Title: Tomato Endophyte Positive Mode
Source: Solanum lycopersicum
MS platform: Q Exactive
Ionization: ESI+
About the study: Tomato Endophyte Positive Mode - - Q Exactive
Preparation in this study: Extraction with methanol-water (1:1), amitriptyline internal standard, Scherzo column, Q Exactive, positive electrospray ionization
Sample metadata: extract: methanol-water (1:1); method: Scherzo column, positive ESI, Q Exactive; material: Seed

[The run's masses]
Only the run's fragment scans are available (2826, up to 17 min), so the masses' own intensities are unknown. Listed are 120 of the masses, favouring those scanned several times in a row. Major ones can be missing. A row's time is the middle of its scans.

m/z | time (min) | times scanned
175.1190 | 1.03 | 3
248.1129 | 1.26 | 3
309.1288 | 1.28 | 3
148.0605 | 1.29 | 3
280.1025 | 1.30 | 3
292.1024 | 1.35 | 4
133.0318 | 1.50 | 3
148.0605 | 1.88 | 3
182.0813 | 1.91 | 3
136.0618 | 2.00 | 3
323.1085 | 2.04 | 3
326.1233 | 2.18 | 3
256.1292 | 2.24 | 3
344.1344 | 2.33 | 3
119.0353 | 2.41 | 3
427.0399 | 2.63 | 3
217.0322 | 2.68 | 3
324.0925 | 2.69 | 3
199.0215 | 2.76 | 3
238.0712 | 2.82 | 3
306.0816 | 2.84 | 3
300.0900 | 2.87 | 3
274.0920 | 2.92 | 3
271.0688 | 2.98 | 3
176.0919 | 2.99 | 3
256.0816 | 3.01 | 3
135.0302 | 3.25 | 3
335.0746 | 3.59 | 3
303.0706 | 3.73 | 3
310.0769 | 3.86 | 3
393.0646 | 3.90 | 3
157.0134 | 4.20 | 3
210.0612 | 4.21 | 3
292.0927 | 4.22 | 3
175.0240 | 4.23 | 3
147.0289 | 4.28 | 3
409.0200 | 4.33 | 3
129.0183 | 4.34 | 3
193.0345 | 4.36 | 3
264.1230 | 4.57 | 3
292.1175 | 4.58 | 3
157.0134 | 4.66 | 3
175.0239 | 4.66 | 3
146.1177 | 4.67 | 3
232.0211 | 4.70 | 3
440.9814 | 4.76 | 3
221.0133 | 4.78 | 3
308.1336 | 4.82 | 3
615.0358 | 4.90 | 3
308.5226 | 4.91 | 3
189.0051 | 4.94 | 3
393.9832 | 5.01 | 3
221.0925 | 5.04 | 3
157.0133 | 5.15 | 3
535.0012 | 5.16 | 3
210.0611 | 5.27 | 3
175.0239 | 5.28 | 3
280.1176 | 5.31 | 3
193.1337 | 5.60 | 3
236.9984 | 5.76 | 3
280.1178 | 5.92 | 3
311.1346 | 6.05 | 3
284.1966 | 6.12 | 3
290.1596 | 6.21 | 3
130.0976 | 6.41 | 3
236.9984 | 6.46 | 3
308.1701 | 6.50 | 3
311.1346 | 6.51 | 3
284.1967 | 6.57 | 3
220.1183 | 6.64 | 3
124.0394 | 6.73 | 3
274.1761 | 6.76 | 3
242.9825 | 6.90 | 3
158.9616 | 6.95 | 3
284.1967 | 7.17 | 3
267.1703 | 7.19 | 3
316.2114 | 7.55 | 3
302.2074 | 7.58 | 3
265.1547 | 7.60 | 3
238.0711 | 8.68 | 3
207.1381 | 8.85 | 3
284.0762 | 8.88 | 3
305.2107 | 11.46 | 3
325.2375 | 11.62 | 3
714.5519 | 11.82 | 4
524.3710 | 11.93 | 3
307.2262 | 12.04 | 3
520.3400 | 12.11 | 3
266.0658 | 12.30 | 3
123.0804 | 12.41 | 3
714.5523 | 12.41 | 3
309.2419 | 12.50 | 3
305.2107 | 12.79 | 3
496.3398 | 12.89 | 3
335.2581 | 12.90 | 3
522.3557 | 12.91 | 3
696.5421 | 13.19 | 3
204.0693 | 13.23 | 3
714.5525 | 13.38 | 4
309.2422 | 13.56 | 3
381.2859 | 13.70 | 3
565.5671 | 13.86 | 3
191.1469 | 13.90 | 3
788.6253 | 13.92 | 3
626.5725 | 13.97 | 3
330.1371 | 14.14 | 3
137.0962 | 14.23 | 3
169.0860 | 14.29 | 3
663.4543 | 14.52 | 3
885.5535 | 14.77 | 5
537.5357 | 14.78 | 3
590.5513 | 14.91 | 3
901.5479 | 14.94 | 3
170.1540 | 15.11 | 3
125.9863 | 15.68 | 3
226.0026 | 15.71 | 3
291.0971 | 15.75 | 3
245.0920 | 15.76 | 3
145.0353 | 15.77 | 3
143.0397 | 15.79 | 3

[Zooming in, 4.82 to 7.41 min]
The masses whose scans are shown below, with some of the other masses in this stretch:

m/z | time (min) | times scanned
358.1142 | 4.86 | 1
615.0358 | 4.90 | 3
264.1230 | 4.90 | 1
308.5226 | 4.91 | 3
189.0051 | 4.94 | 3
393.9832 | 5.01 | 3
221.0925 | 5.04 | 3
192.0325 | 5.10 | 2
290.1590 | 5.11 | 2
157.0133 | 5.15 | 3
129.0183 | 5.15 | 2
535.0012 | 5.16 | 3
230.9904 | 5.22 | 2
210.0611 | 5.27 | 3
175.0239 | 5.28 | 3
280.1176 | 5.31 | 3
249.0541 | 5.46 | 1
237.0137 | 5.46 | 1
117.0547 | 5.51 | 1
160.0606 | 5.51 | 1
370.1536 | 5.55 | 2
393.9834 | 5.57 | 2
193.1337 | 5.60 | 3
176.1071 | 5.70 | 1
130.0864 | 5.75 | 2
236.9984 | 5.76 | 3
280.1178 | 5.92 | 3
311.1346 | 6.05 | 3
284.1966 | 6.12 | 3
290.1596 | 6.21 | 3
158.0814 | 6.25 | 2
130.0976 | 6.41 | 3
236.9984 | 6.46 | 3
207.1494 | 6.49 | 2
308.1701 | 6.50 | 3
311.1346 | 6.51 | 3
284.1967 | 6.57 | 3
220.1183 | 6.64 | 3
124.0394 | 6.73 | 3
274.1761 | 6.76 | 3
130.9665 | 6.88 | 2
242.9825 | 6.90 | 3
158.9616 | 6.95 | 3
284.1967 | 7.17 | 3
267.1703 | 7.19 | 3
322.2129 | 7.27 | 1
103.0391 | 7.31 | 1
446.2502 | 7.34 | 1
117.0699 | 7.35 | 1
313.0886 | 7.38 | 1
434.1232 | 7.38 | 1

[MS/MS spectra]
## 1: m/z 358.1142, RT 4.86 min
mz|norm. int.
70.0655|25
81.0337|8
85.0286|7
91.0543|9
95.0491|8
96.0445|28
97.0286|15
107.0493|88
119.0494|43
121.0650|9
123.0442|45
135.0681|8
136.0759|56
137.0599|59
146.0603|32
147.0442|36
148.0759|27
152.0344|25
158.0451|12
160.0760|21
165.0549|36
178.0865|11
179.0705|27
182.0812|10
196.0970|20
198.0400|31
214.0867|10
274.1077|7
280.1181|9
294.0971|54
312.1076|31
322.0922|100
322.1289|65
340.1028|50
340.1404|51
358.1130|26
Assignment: C15H20NO9+; most likely C15H19NO9 as [M+H]+. No structure assigned.
Ranked candidates for C15H19NO9 [M+H]+:
- 0.17 O=C(O)C(Cc1ccc(O)cc1)NC(=O)C1OC(O)C(O)C(O)C1O (in silico)
- 0.83 not listed

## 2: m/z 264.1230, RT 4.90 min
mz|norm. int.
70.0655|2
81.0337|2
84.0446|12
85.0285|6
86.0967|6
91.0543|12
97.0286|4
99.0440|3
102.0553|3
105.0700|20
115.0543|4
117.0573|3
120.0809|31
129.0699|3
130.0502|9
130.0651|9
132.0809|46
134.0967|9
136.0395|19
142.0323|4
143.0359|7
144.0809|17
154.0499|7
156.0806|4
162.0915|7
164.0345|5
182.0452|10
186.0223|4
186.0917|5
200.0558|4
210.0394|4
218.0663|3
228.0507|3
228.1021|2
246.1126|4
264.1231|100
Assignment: The ion is C14H18NO4+.

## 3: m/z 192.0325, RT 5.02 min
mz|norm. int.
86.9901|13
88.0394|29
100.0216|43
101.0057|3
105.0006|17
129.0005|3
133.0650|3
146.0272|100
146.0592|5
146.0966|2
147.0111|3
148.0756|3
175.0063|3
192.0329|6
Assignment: Level 3: related to the [M+H]+ ion of a known compound, CC(NC(CS)C(=O)O)C(=O)O, with -H2 (-2.0157 Da). 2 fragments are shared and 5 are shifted. So [M+H]+ of C6H9NO4S. Likely change: two fewer hydrogens (one more ring or double bond). The formula is firmer than the structure.

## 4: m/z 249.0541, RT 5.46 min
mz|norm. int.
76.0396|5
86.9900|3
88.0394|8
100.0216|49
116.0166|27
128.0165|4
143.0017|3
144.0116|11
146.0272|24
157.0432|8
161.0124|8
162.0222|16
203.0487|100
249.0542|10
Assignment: C8H13N2O5S+; most likely C8H12N2O5S as [M+H]+. No structure assigned. Likely class: Carboxylic acids and derivatives.
Ranked candidates for C8H12N2O5S [M+H]+:
- 0.17 CC1(C(=O)O)NC(C(=O)NCC(=O)O)CS1 (in silico)
- 0.03 O=C(O)CNC(=O)C1CSCC(C(=O)O)N1 (in silico)
- 0.80 not listed

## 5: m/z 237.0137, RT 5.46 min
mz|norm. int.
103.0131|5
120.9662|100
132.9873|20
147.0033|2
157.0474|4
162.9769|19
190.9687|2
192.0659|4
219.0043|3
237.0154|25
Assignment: C5H11NaO7P+; most likely C5H11O7P as [M+Na]+. No structure assigned. Much of the strong signal is not assigned to this ion.

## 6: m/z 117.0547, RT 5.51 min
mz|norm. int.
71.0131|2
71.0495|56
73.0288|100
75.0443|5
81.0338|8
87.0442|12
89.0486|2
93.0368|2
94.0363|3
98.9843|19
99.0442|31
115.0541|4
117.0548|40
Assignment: C5H9O3+; most likely C5H8O3 as [M+H]+. No structure assigned.

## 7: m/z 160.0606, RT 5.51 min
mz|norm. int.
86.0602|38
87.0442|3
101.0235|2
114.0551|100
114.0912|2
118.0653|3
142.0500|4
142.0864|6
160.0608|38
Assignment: The ion is C6H10NO4+.

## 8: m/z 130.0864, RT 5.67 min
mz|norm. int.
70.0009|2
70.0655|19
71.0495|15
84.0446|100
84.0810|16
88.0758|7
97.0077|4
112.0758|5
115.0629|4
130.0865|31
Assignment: The ion is C6H12NO2+.

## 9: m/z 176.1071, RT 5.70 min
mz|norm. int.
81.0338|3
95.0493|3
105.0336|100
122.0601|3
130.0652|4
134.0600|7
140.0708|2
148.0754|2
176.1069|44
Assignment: The ion is C11H14NO+.

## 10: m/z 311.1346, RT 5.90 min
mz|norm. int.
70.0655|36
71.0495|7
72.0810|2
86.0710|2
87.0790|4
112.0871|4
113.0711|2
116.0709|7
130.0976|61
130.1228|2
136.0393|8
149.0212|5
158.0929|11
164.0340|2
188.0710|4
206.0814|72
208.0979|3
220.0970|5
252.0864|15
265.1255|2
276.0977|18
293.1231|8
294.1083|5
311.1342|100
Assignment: C13H19N4O5+; most likely C13H18N4O5 as [M+H]+. No structure assigned. Likely class: Carboxylic acids and derivatives.

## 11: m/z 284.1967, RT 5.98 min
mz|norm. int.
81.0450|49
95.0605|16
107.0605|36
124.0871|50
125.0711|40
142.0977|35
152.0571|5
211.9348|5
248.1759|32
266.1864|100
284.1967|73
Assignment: C14H26N3O3+; most likely C14H25N3O3 as [M+H]+. No structure assigned.
Ranked candidates for C14H25N3O3 [M+H]+:
- 0.07 CCCCCC(O)CC(=O)NC(CO)Cc1cnc[nH]1 (in silico)
- 0.03 CCC(O)CCCCC(=O)NC(CO)Cc1cnc[nH]1 (in silico)
- 0.03 O=C(CCCCCCCO)NC(CO)Cc1cnc[nH]1 (in silico)
- 0.87 not listed

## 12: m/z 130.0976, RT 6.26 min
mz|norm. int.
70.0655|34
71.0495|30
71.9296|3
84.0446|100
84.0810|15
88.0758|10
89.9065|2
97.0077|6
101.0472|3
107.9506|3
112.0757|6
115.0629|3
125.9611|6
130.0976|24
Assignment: The ion is C5H12N3O+.
Ranked candidates for C5H11N3O [M+H]+:
- 0.24 4-guanidinobutanal, N=C(N)NCCCC=O
- 0.04 2-hydroxypyrrolidine-1-carboximidamide, N=C(N)N1CCCC1O
- 0.72 not listed

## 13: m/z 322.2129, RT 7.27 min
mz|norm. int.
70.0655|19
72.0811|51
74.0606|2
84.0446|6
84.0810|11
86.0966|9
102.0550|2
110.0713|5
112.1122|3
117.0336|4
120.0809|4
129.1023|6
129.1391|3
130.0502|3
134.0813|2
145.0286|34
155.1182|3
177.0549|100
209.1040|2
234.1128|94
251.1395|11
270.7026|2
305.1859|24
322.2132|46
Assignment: C17H28N3O3+; most likely C17H27N3O3 as [M+H]+. No structure assigned.
Ranked candidates for C17H27N3O3 [M+H]+:
- 0.18 COc1cc(C=CC(=O)NCCCNCCCCN)ccc1O (in silico)
- 0.16 COc1cc(C=CC(=O)NCCCCNCCCN)ccc1O
- 0.66 not listed

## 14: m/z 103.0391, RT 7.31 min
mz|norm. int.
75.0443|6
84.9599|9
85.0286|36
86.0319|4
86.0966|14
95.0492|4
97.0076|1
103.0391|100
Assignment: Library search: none. No confident formula. Mass differences fit H2O to 85.0286, CO to 75.0443. Small ions: 85.0286 C4H5O2+, 75.0443 C3H7O2+.

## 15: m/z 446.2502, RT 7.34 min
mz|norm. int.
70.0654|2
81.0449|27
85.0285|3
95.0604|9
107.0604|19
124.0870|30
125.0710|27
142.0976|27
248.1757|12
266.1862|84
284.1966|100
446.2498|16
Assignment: C20H36N3O8+; most likely C20H35N3O8 as [M+H]+. No structure assigned.

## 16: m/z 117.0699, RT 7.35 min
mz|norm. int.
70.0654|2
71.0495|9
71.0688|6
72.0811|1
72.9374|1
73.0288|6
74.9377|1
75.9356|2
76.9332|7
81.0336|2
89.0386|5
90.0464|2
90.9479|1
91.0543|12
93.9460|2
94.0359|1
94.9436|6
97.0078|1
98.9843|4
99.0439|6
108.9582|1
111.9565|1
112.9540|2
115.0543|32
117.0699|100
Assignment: The ion is C9H9+.

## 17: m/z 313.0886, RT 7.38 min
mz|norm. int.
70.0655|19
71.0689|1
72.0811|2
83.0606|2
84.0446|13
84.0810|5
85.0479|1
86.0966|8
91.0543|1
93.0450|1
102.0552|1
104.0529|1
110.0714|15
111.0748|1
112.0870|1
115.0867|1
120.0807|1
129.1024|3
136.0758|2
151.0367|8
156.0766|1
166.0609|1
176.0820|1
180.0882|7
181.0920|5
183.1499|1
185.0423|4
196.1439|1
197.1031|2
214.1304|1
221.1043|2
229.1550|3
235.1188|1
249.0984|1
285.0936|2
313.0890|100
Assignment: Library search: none. No confident formula. Mass differences fit CO to 285.0936, C6H10O5 to 151.0367. Small ions: 110.0714 C5H8N3+, 86.0966 C5H12N+, 84.0810 C5H10N+, 84.0446 C4H6NO+, 70.0655 C4H8N+.

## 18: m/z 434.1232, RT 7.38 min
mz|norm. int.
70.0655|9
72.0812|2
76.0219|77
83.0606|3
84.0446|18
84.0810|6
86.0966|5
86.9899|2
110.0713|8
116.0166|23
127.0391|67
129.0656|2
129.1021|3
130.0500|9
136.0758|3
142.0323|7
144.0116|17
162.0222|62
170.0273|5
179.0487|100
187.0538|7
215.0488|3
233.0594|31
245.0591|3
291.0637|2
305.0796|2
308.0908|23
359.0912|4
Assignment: C16H24N3O9S+; most likely C16H23N3O9S as [M+H]+. No structure assigned.

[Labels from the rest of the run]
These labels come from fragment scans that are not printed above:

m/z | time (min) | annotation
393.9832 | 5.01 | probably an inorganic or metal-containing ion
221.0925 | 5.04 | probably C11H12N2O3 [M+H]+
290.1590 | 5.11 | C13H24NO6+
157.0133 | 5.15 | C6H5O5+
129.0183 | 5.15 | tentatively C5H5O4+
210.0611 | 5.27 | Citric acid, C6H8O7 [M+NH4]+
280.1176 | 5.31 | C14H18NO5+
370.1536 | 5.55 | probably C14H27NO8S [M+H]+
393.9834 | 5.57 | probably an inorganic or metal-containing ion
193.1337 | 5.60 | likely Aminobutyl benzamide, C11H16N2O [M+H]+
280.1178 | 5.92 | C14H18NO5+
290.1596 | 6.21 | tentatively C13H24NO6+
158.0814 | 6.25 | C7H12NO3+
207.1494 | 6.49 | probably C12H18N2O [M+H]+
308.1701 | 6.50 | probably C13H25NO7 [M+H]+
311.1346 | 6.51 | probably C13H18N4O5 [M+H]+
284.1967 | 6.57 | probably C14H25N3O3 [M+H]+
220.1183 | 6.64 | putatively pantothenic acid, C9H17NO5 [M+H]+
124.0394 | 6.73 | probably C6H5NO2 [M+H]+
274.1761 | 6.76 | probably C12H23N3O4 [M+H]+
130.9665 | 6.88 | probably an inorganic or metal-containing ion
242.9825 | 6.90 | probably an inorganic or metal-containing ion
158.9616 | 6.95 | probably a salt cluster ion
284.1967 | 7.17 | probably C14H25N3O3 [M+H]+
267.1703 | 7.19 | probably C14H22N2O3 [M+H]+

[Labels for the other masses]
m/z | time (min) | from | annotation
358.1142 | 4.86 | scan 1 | probably C15H19NO9 [M+H]+
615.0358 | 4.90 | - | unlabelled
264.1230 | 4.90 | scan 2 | C14H18NO4+
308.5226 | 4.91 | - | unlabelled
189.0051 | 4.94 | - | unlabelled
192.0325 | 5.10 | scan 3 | probably C6H9NO4S [M+H]+
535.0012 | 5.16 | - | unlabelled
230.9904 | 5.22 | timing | probably [M+K]+ of the molecule that gives 210.0611 (Citric acid)
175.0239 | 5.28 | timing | probably [M+H-H2O]+ of the molecule that gives 210.0611 (Citric acid)
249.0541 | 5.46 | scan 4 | probably C8H12N2O5S [M+H]+
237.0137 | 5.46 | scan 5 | probably C5H11O7P [M+Na]+ (the spectrum may be mixed)
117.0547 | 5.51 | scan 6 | probably C5H8O3 [M+H]+
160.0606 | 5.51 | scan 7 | C6H10NO4+
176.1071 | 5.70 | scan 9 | C11H14NO+
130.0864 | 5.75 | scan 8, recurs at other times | C6H12NO2+ (perhaps background, or a peak's tail)
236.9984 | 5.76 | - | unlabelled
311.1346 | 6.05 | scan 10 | probably C13H18N4O5 [M+H]+
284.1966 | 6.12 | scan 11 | probably C14H25N3O3 [M+H]+
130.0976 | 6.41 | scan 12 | C5H12N3O+
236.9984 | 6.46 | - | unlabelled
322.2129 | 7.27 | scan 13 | probably C17H27N3O3 [M+H]+
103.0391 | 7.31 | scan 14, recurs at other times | unlabelled (perhaps background, or a peak's tail)
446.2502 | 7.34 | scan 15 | probably C20H35N3O8 [M+H]+
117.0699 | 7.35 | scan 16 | probably C9H9+
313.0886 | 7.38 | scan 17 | unlabelled
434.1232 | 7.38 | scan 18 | probably C16H23N3O9S [M+H]+

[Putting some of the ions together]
- At 5.27 min, 3 masses probably come from one molecule, Citric acid (C6H8O7): 210.0611 [M+NH4]+, 230.9904 [M+K]+ and 175.0239 [M+H-H2O]+.